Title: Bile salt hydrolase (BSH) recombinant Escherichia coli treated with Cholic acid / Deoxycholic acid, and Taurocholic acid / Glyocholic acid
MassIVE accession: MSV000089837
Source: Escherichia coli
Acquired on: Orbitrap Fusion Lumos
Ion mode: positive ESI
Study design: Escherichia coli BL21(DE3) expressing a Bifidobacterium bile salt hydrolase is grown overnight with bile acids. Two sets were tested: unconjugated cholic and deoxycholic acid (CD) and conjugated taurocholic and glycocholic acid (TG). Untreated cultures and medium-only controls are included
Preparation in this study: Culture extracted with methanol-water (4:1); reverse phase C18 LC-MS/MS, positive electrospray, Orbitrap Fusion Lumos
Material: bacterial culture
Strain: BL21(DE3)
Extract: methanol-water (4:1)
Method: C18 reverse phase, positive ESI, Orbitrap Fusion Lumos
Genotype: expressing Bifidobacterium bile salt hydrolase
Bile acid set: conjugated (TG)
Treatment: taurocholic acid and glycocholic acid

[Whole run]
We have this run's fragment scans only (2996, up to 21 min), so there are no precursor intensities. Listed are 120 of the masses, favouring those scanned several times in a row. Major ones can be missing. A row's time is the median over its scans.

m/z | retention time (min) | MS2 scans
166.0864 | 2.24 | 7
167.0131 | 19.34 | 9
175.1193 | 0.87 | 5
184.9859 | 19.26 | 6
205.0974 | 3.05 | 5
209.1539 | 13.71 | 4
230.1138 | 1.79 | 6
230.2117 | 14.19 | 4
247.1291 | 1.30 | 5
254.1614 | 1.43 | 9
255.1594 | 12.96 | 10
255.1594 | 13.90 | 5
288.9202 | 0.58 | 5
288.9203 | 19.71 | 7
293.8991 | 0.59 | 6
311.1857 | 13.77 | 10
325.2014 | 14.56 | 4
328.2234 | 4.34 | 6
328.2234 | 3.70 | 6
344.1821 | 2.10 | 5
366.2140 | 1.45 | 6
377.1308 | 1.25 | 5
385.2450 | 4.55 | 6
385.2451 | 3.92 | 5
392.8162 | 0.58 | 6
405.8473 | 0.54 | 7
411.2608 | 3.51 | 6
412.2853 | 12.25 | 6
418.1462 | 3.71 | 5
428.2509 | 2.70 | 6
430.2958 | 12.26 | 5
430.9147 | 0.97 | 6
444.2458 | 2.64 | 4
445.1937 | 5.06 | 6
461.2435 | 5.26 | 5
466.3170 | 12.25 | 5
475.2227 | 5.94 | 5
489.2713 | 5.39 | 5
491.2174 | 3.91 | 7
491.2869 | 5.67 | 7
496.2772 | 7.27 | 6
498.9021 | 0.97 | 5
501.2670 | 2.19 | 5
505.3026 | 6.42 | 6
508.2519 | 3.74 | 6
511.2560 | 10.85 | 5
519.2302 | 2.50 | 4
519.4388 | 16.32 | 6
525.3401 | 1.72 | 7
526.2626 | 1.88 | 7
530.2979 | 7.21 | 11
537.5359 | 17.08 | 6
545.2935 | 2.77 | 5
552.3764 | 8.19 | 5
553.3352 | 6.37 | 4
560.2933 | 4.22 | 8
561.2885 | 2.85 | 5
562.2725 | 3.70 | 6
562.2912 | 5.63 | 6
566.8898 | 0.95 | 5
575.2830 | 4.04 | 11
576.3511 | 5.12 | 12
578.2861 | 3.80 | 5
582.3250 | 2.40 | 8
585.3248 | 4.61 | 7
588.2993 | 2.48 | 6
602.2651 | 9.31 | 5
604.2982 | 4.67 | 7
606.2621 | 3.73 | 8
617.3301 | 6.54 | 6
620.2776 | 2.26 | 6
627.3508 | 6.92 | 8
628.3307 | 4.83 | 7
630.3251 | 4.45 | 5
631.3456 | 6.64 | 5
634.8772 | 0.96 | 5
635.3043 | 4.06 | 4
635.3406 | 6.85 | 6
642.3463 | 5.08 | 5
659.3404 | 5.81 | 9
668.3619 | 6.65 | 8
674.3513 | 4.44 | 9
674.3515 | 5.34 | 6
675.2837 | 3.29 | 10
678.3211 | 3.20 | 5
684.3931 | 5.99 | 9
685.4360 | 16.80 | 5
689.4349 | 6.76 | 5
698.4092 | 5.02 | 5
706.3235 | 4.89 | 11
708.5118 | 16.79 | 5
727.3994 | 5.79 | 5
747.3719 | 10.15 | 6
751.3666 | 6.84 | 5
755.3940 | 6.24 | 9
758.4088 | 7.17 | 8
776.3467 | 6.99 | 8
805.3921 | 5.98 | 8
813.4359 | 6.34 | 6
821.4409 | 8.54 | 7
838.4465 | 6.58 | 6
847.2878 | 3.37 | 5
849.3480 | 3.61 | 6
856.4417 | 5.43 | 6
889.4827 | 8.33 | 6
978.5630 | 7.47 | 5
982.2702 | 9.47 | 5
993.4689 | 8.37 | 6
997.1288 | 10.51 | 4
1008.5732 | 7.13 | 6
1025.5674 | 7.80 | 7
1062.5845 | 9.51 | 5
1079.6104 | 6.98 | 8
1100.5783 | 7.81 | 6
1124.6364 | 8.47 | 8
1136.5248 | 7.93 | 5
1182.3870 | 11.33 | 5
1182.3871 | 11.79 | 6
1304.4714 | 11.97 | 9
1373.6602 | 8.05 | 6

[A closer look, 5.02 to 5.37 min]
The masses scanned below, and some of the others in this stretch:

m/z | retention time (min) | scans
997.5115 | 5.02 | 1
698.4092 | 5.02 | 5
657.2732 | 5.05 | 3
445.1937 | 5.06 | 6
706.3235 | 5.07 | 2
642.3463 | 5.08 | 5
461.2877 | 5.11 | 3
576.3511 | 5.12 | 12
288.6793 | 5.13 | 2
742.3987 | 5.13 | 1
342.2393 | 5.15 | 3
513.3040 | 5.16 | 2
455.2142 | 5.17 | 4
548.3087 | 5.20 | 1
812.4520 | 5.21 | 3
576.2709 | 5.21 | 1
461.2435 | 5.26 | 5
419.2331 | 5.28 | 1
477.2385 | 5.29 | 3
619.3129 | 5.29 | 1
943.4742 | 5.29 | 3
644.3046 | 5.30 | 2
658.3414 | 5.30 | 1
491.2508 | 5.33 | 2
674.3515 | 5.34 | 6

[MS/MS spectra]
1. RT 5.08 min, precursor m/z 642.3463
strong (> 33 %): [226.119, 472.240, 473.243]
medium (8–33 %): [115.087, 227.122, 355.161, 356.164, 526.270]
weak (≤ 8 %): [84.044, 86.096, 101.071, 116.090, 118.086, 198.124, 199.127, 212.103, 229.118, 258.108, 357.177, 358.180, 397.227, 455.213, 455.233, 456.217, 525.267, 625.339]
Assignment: Ion C28H48N7O10+, likely [M+H]+ of C28H47N7O10; structure open.
Assigned peaks: 84.044 C4H6NO+ | 115.087 C5H11N2O+ | 198.124 C9H16N3O2+ | 226.119 C10H16N3O3+ | 355.161 C15H23N4O6+ | 472.240 C20H34N5O8+

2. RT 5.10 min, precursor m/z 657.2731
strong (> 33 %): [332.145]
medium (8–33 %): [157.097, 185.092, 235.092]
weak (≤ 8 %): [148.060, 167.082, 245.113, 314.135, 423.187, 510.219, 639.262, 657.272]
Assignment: Ion C27H41N6O13+, likely [M+H]+ of C27H40N6O13; structure open. Class: Peptidomimetics.
Candidates for C27H40N6O13 [M+H]+, with the chance of each: CC(C)C(NC(=O)C(CC(=O)O)NC(=O)C1CCC(=O)N1)C(=O)N1CCCC1C(=O)NC(CO)C(=O)NC(CCC(=O)O)C(=O)O (in silico), p=22% | something else, p=78%
Assigned peaks: 157.097 C7H13N2O2+ | 185.092 C8H13N2O3+ | 235.092 C8H15N2O6+ | 314.135 C13H20N3O6+ | 332.145 C13H22N3O7+ | 657.272 precursor

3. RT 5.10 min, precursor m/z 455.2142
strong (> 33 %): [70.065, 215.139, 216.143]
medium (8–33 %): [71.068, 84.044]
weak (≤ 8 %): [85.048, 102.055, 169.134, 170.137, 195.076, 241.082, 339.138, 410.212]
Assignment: Ion C20H31N4O8+, likely [M+H]+ of C20H30N4O8; structure open. Class: Polypeptides.
Candidates, with the chance of each: CC(C)C(NC(=O)C1CCCN1C(=O)C(CCC(=O)O)NC(=O)C1CCC(=O)N1)C(=O)O as [M+H]+ (in silico), p=14% | CC(C)C(NC(=O)C1CCCN1C(=O)C(CCC(=O)O)NC(=O)C(N)CCC(=O)O)C(=O)O as [M+H-H2O]+ (in silico), p=6% | something else, p=80%
Assigned peaks: 70.065 C4H8N+ | 84.044 C4H6NO+ | 169.134 C9H17N2O+ | 215.139 C10H19N2O3+

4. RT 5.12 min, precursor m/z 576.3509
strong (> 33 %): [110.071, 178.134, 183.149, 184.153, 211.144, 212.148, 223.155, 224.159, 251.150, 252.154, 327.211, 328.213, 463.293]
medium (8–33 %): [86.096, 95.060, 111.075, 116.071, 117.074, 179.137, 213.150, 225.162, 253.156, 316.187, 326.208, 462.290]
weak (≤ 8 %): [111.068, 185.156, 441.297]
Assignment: Ion C28H46N7O6+, likely [M+H]+ of C28H45N7O6; structure open. Class: Polypeptides.
Candidates for C28H45N7O6 [M+H]+, with the chance of each: CC(C)CC(NC(=O)C1CCCN1C(=O)C(CC(C)C)NC(=O)C(N)Cc1cnc[nH]1)C(=O)N1CCCC1C(=O)O, p=7% | CC(C)CC(N)C(=O)NC(Cc1cnc[nH]1)C(=O)N1CCCC1C(=O)NC(CC(C)C)C(=O)N1CCCC1C(=O)O (in silico), p=3% | something else, p=90%
Assigned peaks: 86.096 C5H12N+ | 95.060 C5H7N2+ | 110.071 C5H8N3+ | 116.071 C5H10NO2+ | 178.134 C10H16N3+ | 183.149 C10H19N2O+ | 211.144 C11H19N2O2+ | 223.155 C11H19N4O+ | 251.150 C12H19N4O2+ | 316.187 C14H26N3O5+ | 326.208 C16H28N3O4+ | 328.213 C18H26N5O+ | 441.297 C24H37N6O2+

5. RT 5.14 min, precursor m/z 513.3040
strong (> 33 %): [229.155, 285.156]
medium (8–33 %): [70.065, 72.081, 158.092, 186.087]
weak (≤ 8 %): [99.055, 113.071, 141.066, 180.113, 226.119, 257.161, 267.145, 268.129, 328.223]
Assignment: Ion C23H41N6O7+, likely [M+H]+ of C23H40N6O7; structure open.
Candidates for C23H40N6O7 [M+H]+, with the chance of each: CCC(C)C(NC(=O)C1CCCN1C(=O)C(NC(=O)C(C)NC(=O)C(N)CC(N)=O)C(C)C)C(=O)O (in silico), p=10% | CC(C)CC(NC(=O)C1CCCN1C(=O)C(NC(=O)C(C)NC(=O)C(N)CC(N)=O)C(C)C)C(=O)O (in silico), p=4% | something else, p=86%
Assigned peaks: 70.065 C4H8N+ | 72.081 C4H10N+ | 99.055 C4H7N2O+ | 141.066 C6H9N2O2+ | 158.092 C6H12N3O2+ | 186.087 C7H12N3O3+ | 226.119 C10H16N3O3+ | 229.155 C11H21N2O3+ | 257.161 C11H21N4O3+ | 268.129 C12H18N3O4+ | 285.156 C12H21N4O4+

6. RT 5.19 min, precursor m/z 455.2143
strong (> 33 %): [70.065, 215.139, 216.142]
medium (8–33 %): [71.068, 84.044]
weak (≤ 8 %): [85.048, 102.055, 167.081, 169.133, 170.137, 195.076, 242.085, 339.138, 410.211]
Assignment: Ion C20H31N4O8+, likely [M+H]+ of C20H30N4O8; structure open. Class: Polypeptides.
Candidates, with the chance of each: CC(C)C(NC(=O)C1CCCN1C(=O)C(CCC(=O)O)NC(=O)C1CCC(=O)N1)C(=O)O as [M+H]+ (in silico), p=14% | CC(C)C(NC(=O)C1CCCN1C(=O)C(CCC(=O)O)NC(=O)C(N)CCC(=O)O)C(=O)O as [M+H-H2O]+ (in silico), p=6% | something else, p=80%
Assigned peaks: 70.065 C4H8N+ | 84.044 C4H6NO+ | 169.133 C9H17N2O+ | 215.139 C10H19N2O3+

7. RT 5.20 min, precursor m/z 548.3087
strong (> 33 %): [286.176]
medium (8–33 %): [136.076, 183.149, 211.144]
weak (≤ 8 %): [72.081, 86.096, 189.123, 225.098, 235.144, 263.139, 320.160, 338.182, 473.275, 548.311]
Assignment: Ion C27H42N5O7+, likely [M+H]+ of C27H41N5O7; structure open. Class: Polypeptides.
Candidates for C27H41N5O7 [M+H]+, with the chance of each: CC(C)CC(NC(=O)C1CCCN1C(=O)C(NC(=O)C(N)Cc1ccc(O)cc1)C(C)C)C(=O)NCC(=O)O (in silico), p=6% | CCC(C)C(NC(=O)C1CCCN1C(=O)C(NC(=O)C(N)Cc1ccc(O)cc1)C(C)C)C(=O)NCC(=O)O (in silico), p=5% | something else, p=89%
Assigned peaks: 136.076 C8H10NO+ | 183.149 C10H19N2O+ | 189.123 C8H17N2O3+ | 211.144 C11H19N2O2+ | 235.144 C13H19N2O2+ | 286.176 C13H24N3O4+ | 320.160 C16H22N3O4+ | 548.311 precursor

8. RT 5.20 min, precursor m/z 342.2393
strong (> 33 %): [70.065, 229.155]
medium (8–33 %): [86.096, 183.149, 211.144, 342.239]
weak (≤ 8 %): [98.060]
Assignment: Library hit: diprotin A; C17H31N3O4; [M+H]+; CCC(C)C(N)C(=O)N1CCCC1C(=O)NC(C(=O)O)C(C)CC. Stereochemistry is not determined.
Assigned peaks: 70.065 C4H8N+ | 86.096 C5H12N+ | 98.060 C5H8NO+ | 183.149 C10H19N2O+ | 211.144 C11H19N2O2+ | 229.155 C11H21N2O3+ | 342.239 precursor

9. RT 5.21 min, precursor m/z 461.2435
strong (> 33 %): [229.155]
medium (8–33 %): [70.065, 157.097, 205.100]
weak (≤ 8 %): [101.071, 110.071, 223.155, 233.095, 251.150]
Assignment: The ion is C20H37N4O6S+. Class: Carboxylic acids and derivatives.
Assigned peaks: 70.065 C4H8N+ | 110.071 C5H8N3+ | 157.097 C7H13N2O2+ | 229.155 C11H21N2O3+ | 251.150 C12H19N4O2+

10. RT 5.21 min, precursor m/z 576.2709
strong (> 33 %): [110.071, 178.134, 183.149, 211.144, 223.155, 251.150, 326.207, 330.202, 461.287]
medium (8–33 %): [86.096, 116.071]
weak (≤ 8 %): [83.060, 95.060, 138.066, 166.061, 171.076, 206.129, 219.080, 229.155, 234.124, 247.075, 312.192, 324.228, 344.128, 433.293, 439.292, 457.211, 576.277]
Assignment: Ion C24H42N5O9S+, likely [M+H]+ of C24H41N5O9S; structure open.
Assigned peaks: 86.096 C5H12N+ | 95.060 C5H7N2+ | 110.071 C5H8N3+ | 116.071 C5H10NO2+ | 138.066 C6H8N3O+ | 171.076 C7H11N2O3+ | 178.134 C10H16N3+ | 183.149 C10H19N2O+ | 206.129 C11H16N3O+ | 211.144 C11H19N2O2+ | 223.155 C11H19N4O+ | 229.155 C11H21N2O3+ | 251.150 C12H19N4O2+ | 326.207 C16H28N3O4+ | 330.202 C15H28N3O5+ | 344.128 C14H22N3O5S+ | 439.292 C22H39N4O5+ | 457.211 C20H33N4O6S+

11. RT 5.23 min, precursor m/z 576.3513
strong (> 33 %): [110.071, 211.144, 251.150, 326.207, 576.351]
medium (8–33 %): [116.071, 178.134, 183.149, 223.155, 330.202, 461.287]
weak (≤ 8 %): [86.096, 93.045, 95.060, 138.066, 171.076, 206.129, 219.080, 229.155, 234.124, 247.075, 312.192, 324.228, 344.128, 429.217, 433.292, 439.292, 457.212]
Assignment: Ion C28H46N7O6+, likely [M+H]+ of C28H45N7O6; structure open. Class: Polypeptides.
Assigned peaks: 86.096 C5H12N+ | 95.060 C5H7N2+ | 110.071 C5H8N3+ | 116.071 C5H10NO2+ | 138.066 C6H8N3O+ | 171.076 C7H11N2O3+ | 178.134 C10H16N3+ | 183.149 C10H19N2O+ | 206.129 C11H16N3O+ | 211.144 C11H19N2O2+ | 219.080 C16H11O+ | 223.155 C11H19N4O+ | 229.155 C11H21N2O3+ | 247.075 C17H11O2+ | 251.150 C12H19N4O2+ | 326.207 C16H28N3O4+ | 330.202 C15H28N3O5+ | 439.292 C22H39N4O5+ | 461.287 C23H37N6O4+ | 576.351 precursor

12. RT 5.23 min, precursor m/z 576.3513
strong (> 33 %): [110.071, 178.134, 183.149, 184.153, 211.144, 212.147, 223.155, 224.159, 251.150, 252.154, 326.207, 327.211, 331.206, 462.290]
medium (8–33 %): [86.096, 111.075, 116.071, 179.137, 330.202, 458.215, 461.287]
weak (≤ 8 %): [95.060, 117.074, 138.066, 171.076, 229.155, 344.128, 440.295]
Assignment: Ion C28H46N7O6+, likely [M+H]+ of C28H45N7O6; structure open. Class: Polypeptides.
Candidates for C28H45N7O6 [M+H]+, with the chance of each: CC(C)CC(NC(=O)C1CCCN1C(=O)C(CC(C)C)NC(=O)C(N)Cc1cnc[nH]1)C(=O)N1CCCC1C(=O)O, p=13% | CCC(C)C(NC(=O)C1CCCN1C(=O)C(NC(=O)C(N)Cc1cnc[nH]1)C(C)CC)C(=O)N1CCCC1C(=O)O (in silico), p=4% | CCC(C)C(NC(=O)C(N)Cc1cnc[nH]1)C(=O)N1CCCC1C(=O)NC(CC(C)C)C(=O)N1CCCC1C(=O)O (in silico), p=3% | something else, p=80%
Assigned peaks: 86.096 C5H12N+ | 95.060 C5H7N2+ | 110.071 C5H8N3+ | 116.071 C5H10NO2+ | 138.066 C6H8N3O+ | 171.076 C7H11N2O3+ | 178.134 C10H16N3+ | 183.149 C10H19N2O+ | 211.144 C11H19N2O2+ | 223.155 C11H19N4O+ | 229.155 C11H21N2O3+ | 251.150 C12H19N4O2+ | 326.207 C16H28N3O4+ | 330.202 C15H28N3O5+ | 461.287 C23H37N6O4+

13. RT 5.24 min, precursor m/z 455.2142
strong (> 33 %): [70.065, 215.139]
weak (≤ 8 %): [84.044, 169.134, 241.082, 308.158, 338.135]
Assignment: Ion C20H31N4O8+, likely [M+H]+ of C20H30N4O8; structure open.
Candidates for C20H30N4O8 [M+H]+, with the chance of each: CC(C)C(NC(=O)C1CCCN1C(=O)C(CCC(=O)O)NC(=O)C1CCC(=O)N1)C(=O)O (in silico), p=20% | something else, p=80%
Assigned peaks: 70.065 C4H8N+ | 84.044 C4H6NO+ | 215.139 C10H19N2O3+

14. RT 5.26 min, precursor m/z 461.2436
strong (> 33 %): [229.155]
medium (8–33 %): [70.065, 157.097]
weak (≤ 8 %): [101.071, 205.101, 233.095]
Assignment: The ion is C20H37N4O6S+. Class: Carboxylic acids and derivatives.
Assigned peaks: 70.065 C4H8N+ | 157.097 C7H13N2O2+ | 229.155 C11H21N2O3+

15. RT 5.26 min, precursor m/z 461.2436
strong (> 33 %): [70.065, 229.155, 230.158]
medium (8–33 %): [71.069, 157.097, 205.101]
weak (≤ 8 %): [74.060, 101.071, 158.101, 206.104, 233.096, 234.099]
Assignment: The ion is C20H37N4O6S+. Class: Carboxylic acids and derivatives.
Assigned peaks: 70.065 C4H8N+ | 101.071 C4H9N2O+ | 157.097 C7H13N2O2+ | 229.155 C11H21N2O3+ | 230.158 C12H24NOS+

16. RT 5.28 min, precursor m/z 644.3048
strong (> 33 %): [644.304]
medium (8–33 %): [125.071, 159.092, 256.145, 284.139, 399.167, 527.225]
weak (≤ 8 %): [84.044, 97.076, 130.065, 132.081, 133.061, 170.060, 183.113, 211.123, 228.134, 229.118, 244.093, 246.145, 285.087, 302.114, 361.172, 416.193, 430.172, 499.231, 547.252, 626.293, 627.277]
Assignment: Ion C30H42N7O9+, likely [M+H]+ of C30H41N7O9; structure open. Class: Polypeptides.
Candidates for C30H41N7O9 [M+H]+, with the chance of each: CC(C)C(NC(=O)C(CCC(N)=O)NC(=O)C(CC(=O)O)NC(=O)C(Cc1c[nH]c2ccccc12)NC(=O)C1CCCN1)C(=O)O (in silico), p=20% | something else, p=80%
Assigned peaks: 84.044 C4H6NO+ | 97.076 C5H9N2+ | 125.071 C6H9N2O+ | 130.065 C9H8N+ | 132.081 C9H10N+ | 133.061 C4H9N2O3+ | 159.092 C10H11N2+ | 170.060 C11H8NO+ | 183.113 C9H15N2O2+ | 211.123 C14H15N2+ | 228.134 C10H18N3O3+ | 229.118 C10H17N2O4+ | 244.093 C9H14N3O5+ | 246.145 C10H20N3O4+ | 256.145 C15H18N3O+ | 284.139 C16H18N3O2+ | 285.087 C15H13N2O4+ | 302.114 C15H16N3O4+ | 361.172 C14H25N4O7+ | 399.167 C20H23N4O5+ | 416.193 C20H26N5O5+ | 430.172 C20H24N5O6+ | 499.231 C24H31N6O6+ | 527.225 C25H31N6O7+ | 547.252 C25H35N6O8+ | 626.293 C30H40N7O8+ | 627.277 C30H39N6O9+ | 644.304 precursor

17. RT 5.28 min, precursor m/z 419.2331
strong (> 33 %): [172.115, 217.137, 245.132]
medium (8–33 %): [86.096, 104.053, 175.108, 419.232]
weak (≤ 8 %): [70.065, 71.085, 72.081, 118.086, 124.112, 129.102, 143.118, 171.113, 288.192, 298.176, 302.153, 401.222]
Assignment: Ion C18H35N4O5S+, likely [M+H]+ of C18H34N4O5S; structure open. Class: Polypeptides.
Candidates for C18H34N4O5S [M+H]+, with the chance of each: CSCCC(N)C(=O)NC(CC(C)C)C(=O)NCC(=O)NC(C(=O)O)C(C)C (in silico), p=7% | CCC(C)C(NC(=O)C(N)CCSC)C(=O)NCC(=O)NC(C(=O)O)C(C)C (in silico), p=5% | something else, p=88%
Assigned peaks: 71.085 C5H11+ | 86.096 C5H12N+ | 104.053 C4H10NS+ | 124.112 C8H14N+ | 129.102 C6H13N2O+ | 172.115 C9H18NS+ | 175.108 C7H15N2O3+ | 217.137 C10H21N2OS+ | 245.132 C11H21N2O2S+ | 288.192 C13H26N3O4+ | 302.153 C13H24N3O3S+ | 419.232 precursor

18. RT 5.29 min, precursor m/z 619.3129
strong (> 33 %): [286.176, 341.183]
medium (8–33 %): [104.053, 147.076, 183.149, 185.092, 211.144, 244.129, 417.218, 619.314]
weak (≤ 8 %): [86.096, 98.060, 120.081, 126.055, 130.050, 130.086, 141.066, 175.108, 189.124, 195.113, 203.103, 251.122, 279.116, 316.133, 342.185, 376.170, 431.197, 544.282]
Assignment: Ion C26H47N6O9S+, likely [M+H]+ of C26H46N6O9S; structure open. Class: Polypeptides.
Assigned peaks: 86.096 C5H12N+ | 104.053 C4H10NS+ | 130.086 C6H12NO2+ | 147.076 C5H11N2O3+ | 183.149 C10H19N2O+ | 185.092 C8H13N2O3+ | 189.124 C8H17N2O3+ | 211.144 C11H19N2O2+ | 244.129 C10H18N3O4+ | 251.122 C13H19N2OS+ | 286.176 C13H24N3O4+ | 341.183 C15H25N4O5+ | 619.314 precursor

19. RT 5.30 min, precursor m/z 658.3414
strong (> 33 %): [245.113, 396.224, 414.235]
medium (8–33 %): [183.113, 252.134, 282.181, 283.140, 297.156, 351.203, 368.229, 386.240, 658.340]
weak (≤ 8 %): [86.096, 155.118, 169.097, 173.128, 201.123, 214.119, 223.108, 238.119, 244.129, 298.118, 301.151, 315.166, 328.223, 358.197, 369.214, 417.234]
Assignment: Ion C28H48N7O11+, likely [M+H]+ of C28H47N7O11; structure open.
Assigned peaks: 86.096 C5H12N+ | 155.118 C8H15N2O+ | 169.097 C8H13N2O2+ | 173.128 C8H17N2O2+ | 183.113 C9H15N2O2+ | 214.119 C9H16N3O3+ | 244.129 C10H18N3O4+ | 245.113 C10H17N2O5+ | 252.134 C12H18N3O3+ | 282.181 C14H24N3O3+ | 283.140 C12H19N4O4+ | 297.156 C13H21N4O4+ | 301.151 C12H21N4O5+ | 315.166 C13H23N4O5+ | 328.223 C16H30N3O4+ | 351.203 C17H27N4O4+ | 368.229 C17H30N5O4+ | 386.240 C17H32N5O5+ | 396.224 C18H30N5O5+ | 414.235 C18H32N5O6+ | 658.340 precursor

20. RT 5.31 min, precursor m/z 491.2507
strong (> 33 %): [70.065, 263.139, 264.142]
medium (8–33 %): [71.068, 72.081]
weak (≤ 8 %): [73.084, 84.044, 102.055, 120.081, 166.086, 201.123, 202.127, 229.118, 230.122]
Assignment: The ion is C24H35N4O7+.
Assigned peaks: 70.065 C4H8N+ | 72.081 C4H10N+ | 201.123 C9H17N2O3+ | 229.118 C10H17N2O4+ | 263.139 C14H19N2O3+

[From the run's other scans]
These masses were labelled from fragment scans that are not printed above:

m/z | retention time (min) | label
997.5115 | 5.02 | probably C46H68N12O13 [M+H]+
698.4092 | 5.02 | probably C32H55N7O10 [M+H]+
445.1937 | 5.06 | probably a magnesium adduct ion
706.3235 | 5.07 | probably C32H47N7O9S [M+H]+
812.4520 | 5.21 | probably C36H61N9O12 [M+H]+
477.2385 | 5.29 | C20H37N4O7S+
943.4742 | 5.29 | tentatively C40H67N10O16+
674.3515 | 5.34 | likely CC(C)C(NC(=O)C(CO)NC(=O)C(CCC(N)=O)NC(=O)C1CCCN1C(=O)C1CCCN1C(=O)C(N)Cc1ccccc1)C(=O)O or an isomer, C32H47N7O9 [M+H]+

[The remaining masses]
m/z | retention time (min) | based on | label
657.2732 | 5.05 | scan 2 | probably C27H40N6O13 [M+H]+
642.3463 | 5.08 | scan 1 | probably C28H47N7O10 [M+H]+
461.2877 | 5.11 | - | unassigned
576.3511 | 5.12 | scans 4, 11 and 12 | probably C28H45N7O6 [M+H]+
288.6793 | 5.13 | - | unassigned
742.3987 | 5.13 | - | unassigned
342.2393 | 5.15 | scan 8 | putatively diprotin A or an isomer, C17H31N3O4 [M+H]+
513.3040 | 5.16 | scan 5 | probably C23H40N6O7 [M+H]+
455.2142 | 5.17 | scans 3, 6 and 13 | probably C20H30N4O8 [M+H]+
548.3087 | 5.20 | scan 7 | probably C27H41N5O7 [M+H]+
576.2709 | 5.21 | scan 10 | probably C24H41N5O9S [M+H]+
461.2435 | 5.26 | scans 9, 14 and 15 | C20H37N4O6S+
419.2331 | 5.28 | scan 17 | probably C18H34N4O5S [M+H]+
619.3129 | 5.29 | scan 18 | probably C26H46N6O9S [M+H]+
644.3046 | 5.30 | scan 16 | probably C30H41N7O9 [M+H]+
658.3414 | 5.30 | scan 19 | probably C28H47N7O11 [M+H]+
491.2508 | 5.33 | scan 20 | C24H35N4O7+